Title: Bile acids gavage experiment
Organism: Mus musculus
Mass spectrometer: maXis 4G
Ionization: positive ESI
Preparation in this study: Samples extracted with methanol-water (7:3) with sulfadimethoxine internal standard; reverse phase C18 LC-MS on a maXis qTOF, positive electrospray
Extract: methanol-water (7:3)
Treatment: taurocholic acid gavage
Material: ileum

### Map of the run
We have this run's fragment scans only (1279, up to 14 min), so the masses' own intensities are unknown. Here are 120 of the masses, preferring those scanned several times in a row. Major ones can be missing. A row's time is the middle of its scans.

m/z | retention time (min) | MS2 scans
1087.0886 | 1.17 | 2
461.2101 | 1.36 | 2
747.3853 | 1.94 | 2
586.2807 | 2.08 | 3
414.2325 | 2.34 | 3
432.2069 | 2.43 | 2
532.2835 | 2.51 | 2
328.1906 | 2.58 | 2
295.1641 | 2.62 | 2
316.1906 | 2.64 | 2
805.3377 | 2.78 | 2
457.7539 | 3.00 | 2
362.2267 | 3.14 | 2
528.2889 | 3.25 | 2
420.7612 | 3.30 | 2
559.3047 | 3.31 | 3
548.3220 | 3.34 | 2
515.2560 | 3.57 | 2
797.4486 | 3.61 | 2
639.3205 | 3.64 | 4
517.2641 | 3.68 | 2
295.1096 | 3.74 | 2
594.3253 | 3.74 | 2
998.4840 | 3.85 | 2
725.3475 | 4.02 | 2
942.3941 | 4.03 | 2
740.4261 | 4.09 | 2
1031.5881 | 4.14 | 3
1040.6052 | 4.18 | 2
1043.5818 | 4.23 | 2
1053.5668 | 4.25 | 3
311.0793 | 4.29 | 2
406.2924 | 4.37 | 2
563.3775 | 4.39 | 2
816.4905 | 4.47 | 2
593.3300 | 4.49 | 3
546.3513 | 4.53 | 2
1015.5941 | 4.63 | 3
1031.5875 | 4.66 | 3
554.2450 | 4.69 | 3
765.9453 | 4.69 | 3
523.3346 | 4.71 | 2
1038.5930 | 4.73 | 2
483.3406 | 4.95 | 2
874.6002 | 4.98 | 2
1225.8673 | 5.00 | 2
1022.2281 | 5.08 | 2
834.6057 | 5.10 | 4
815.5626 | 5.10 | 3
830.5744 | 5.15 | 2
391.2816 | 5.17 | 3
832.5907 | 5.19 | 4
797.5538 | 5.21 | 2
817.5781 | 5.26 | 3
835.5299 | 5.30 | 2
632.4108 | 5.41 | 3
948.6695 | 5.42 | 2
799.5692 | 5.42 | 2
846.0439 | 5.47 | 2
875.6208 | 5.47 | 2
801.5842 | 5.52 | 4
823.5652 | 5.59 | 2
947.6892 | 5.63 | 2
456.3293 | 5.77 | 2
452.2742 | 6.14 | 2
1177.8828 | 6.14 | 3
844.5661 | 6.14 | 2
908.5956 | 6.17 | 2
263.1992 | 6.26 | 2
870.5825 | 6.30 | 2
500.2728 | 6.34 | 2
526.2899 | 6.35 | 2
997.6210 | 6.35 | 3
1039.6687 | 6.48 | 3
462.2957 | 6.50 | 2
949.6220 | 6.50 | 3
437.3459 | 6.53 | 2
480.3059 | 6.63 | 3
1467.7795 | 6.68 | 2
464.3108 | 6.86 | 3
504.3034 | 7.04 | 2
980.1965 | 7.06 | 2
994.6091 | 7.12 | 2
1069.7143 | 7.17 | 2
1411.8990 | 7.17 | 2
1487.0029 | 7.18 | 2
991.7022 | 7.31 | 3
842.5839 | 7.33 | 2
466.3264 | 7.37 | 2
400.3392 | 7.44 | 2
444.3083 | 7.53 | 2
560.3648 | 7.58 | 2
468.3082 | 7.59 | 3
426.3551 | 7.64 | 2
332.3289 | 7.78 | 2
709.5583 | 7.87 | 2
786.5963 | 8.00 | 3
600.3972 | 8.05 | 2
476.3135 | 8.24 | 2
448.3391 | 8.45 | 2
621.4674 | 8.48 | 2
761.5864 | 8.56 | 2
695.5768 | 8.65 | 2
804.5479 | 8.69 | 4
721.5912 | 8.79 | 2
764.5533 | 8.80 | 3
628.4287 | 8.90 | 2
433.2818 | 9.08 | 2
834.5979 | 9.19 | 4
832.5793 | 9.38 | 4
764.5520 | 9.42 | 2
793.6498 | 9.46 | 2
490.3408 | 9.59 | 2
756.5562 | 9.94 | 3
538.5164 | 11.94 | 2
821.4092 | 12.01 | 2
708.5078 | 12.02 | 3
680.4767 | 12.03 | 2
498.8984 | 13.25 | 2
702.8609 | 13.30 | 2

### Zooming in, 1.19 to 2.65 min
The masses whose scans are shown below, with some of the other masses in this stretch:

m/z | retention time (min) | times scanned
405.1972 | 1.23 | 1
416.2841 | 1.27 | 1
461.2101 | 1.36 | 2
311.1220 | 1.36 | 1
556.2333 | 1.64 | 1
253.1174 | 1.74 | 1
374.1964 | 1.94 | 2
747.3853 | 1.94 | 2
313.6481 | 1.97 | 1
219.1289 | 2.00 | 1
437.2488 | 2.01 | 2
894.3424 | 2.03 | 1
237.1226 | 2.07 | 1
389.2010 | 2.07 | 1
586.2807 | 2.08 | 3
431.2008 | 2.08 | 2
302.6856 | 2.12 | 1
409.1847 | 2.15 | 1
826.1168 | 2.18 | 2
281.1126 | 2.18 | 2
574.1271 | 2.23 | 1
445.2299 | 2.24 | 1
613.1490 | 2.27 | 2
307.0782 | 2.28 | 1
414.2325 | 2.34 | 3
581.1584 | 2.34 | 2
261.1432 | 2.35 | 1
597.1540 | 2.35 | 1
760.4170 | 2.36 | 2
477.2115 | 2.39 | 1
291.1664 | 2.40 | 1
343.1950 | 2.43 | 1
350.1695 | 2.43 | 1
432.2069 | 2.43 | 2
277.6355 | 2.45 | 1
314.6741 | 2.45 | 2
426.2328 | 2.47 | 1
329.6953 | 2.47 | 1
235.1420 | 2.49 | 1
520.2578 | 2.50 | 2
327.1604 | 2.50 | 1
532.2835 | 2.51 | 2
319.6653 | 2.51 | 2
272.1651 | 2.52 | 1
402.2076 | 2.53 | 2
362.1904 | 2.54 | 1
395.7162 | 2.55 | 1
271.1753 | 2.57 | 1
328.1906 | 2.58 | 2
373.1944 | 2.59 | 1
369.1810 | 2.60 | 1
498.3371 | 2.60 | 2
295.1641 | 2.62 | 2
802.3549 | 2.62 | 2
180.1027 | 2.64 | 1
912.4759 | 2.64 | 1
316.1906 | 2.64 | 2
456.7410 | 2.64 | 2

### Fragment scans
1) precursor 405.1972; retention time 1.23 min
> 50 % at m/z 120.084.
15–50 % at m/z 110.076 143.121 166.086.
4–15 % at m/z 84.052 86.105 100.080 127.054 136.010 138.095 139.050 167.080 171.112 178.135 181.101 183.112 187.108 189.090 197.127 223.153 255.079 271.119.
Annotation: Small ions: 139.050 C6H7N2O2+.

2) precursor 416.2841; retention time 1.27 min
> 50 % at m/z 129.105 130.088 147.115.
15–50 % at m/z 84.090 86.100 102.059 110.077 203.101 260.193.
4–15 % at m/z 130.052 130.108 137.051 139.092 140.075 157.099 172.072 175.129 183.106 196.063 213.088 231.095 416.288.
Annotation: Small ions: 172.072 C6H10N3O3+.

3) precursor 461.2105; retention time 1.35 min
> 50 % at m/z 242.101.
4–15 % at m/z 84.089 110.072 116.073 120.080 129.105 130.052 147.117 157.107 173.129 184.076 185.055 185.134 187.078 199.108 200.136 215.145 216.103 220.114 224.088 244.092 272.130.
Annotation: Best ion formula, uncertain: C18H34N2NaO10+. This scan alone may not settle the call. Estimated probability 0.62.
Annotated peaks: 130.052 = C8H6N2+•; 147.117 = C11H15+; 173.129 = C8H17N2O2+; 184.076 = C12H10NO+; 185.055 = C7H9N2O4+; 185.134 = C14H17+; 199.108 = C9H15N2O3+; 242.101 = C9H17NNaO5+

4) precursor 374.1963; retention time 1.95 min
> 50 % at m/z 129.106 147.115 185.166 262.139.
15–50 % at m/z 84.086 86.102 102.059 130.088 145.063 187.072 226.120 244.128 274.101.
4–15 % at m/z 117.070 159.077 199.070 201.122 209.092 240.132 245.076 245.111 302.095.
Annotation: Small ions: 117.070 C9H9+.

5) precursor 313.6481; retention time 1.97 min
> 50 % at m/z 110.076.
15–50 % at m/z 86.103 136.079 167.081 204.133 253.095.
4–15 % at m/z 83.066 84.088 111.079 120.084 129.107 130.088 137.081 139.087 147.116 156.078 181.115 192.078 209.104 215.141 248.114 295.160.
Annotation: No annotation.

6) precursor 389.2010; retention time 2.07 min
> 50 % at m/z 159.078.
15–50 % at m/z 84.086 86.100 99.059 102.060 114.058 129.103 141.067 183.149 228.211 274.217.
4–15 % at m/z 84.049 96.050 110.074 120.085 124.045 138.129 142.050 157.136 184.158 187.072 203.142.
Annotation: Best ion formula, uncertain: C16H29N4O7+.

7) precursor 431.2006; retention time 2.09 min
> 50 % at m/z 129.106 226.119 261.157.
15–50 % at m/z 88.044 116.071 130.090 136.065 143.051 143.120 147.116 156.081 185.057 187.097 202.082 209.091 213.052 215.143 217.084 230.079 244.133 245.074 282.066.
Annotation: Small ions: 156.081 C11H10N+, 116.071 C5H10NO2+.

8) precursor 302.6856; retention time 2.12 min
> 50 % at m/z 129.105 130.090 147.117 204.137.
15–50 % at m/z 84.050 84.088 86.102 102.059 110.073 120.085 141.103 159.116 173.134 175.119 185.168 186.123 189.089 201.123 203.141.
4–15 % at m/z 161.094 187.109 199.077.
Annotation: Not annotated.

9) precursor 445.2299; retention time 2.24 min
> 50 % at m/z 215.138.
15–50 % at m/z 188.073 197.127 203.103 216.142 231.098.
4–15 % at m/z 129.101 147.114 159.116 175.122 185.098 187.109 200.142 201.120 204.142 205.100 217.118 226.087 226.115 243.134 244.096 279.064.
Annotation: Unassigned.

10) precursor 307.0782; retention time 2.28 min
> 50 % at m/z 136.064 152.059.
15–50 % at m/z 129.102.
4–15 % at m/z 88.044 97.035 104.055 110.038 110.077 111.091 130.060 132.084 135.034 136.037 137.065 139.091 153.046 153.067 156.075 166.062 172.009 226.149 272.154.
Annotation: Small ions: 111.091 C6H11N2+.

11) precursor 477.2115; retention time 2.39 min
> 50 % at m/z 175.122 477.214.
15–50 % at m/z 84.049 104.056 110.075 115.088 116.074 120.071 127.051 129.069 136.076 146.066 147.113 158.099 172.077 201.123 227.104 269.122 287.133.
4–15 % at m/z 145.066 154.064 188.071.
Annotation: Small ions: 147.113 C6H15N2O2+, 136.076 C8H10NO+, 127.051 C5H7N2O2+.

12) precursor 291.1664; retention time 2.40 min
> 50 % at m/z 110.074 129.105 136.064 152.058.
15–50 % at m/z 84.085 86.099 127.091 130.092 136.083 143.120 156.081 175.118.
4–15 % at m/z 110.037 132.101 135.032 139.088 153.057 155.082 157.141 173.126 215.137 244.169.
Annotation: Small ions: 155.082 C7H11N2O2+.

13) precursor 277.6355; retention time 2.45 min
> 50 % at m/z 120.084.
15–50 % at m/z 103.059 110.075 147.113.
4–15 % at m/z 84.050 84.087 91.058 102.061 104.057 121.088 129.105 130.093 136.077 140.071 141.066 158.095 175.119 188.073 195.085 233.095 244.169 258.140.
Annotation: Unknown.

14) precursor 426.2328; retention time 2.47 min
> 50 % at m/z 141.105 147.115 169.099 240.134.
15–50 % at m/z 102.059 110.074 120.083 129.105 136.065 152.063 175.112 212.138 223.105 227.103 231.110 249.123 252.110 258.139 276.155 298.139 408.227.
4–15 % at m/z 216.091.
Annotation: Losses from the precursor: H2O to 408.227.

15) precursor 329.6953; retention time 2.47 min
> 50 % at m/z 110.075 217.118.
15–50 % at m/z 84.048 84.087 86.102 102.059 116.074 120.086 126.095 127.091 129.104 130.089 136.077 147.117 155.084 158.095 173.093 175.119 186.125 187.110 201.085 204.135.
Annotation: No confident match or formula.

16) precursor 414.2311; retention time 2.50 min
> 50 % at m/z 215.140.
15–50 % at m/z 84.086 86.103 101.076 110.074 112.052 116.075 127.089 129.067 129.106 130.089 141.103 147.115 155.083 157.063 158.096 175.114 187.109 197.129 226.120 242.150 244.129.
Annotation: Best ion formula, uncertain: C18H32N5O6+. This scan alone may not settle the call.

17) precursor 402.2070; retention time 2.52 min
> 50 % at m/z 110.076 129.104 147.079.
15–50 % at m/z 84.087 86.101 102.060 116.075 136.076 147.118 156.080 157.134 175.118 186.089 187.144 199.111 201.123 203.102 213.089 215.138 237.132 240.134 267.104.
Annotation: Small ions: 157.134 C8H17N2O+, 147.118 C11H15+, 136.076 C8H10NO+.

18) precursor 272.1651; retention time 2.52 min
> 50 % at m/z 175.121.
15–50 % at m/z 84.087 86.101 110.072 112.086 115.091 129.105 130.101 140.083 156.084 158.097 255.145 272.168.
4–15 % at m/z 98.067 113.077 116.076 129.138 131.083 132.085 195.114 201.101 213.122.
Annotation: Small ions: 158.097 C11H12N+.

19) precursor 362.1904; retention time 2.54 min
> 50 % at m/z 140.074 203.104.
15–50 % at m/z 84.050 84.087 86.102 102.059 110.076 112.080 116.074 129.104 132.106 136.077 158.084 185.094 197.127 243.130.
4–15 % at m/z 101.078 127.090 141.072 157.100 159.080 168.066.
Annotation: The ion is C15H28N3O7+. This scan alone may not settle the call. Some main peaks are unassigned, so the spectrum may be mixed.

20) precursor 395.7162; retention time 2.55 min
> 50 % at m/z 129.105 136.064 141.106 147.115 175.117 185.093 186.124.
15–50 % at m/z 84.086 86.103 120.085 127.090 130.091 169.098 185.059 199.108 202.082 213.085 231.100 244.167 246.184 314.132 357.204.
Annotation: Unassigned.

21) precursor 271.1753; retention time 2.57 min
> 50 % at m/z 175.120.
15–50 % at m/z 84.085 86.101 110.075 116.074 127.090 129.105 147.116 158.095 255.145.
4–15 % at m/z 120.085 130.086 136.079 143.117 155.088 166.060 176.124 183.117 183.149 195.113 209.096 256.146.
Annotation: Best ion formula, uncertain: C12H23N4O3+. This scan alone may not settle the call. Some main peaks are unassigned, so the spectrum may be mixed.

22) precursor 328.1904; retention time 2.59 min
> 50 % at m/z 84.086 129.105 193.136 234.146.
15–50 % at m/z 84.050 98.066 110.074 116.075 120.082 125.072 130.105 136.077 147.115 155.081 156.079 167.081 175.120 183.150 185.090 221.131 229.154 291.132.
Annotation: No confident match or formula.

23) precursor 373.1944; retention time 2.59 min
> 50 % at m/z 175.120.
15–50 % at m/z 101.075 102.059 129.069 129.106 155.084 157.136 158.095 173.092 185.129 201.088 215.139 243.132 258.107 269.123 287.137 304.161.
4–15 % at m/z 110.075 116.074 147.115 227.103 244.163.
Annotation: Small ions: 173.092 C7H13N2O3+.

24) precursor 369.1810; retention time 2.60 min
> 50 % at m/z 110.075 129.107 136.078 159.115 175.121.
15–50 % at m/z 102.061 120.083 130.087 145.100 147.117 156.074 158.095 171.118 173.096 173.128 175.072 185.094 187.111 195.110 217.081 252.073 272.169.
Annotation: Small ions: 147.117 C11H15+.

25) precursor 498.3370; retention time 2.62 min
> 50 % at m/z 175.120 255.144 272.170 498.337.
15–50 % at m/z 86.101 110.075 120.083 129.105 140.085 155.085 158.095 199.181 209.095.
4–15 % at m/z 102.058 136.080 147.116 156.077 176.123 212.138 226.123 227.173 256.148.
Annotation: Small ions: 156.077 C6H10N3O2+, 155.085 C12H11+.

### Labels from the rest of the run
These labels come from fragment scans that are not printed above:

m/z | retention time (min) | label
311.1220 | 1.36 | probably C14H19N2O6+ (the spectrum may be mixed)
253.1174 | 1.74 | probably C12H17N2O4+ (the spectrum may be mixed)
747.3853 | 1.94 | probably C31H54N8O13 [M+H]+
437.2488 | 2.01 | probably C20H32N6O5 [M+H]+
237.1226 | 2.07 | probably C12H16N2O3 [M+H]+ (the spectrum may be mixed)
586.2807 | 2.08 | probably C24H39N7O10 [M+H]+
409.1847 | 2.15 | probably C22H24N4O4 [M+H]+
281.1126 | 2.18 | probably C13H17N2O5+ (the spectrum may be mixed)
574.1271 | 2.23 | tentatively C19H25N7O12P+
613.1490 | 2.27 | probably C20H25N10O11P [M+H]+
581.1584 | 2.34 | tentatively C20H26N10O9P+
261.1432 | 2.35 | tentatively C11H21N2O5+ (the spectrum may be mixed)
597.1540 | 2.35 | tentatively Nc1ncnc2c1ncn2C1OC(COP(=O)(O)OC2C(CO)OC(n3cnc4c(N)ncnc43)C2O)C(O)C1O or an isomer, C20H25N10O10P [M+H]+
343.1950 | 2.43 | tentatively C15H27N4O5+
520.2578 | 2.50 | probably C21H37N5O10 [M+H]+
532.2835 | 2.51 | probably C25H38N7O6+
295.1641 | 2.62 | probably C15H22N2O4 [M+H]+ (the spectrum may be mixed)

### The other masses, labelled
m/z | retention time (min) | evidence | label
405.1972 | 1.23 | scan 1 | not assigned
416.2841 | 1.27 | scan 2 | not assigned
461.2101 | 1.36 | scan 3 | tentatively C18H34N2NaO10+
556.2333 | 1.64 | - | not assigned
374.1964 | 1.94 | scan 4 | not assigned
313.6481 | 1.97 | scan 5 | not assigned
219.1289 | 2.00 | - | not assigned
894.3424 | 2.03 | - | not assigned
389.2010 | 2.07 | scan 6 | tentatively C16H29N4O7+
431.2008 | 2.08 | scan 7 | not assigned
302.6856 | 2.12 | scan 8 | not assigned
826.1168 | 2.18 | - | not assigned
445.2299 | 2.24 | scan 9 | not assigned
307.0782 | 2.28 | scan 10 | not assigned
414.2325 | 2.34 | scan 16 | tentatively C18H32N5O6+
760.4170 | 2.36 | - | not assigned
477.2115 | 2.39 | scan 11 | not assigned
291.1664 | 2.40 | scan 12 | not assigned
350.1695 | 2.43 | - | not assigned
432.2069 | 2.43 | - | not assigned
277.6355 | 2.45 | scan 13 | not assigned
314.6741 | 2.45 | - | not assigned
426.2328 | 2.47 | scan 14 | not assigned
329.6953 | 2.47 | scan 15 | not assigned
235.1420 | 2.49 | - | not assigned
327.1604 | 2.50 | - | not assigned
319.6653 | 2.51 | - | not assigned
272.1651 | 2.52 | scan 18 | not assigned
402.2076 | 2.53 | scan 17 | not assigned
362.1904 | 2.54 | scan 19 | probably C15H28N3O7+ (the spectrum may be mixed)
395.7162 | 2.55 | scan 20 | not assigned
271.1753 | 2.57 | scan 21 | tentatively C12H23N4O3+ (the spectrum may be mixed)
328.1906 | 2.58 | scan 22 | not assigned
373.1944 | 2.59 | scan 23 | not assigned
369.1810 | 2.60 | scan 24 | not assigned
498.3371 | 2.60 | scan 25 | not assigned
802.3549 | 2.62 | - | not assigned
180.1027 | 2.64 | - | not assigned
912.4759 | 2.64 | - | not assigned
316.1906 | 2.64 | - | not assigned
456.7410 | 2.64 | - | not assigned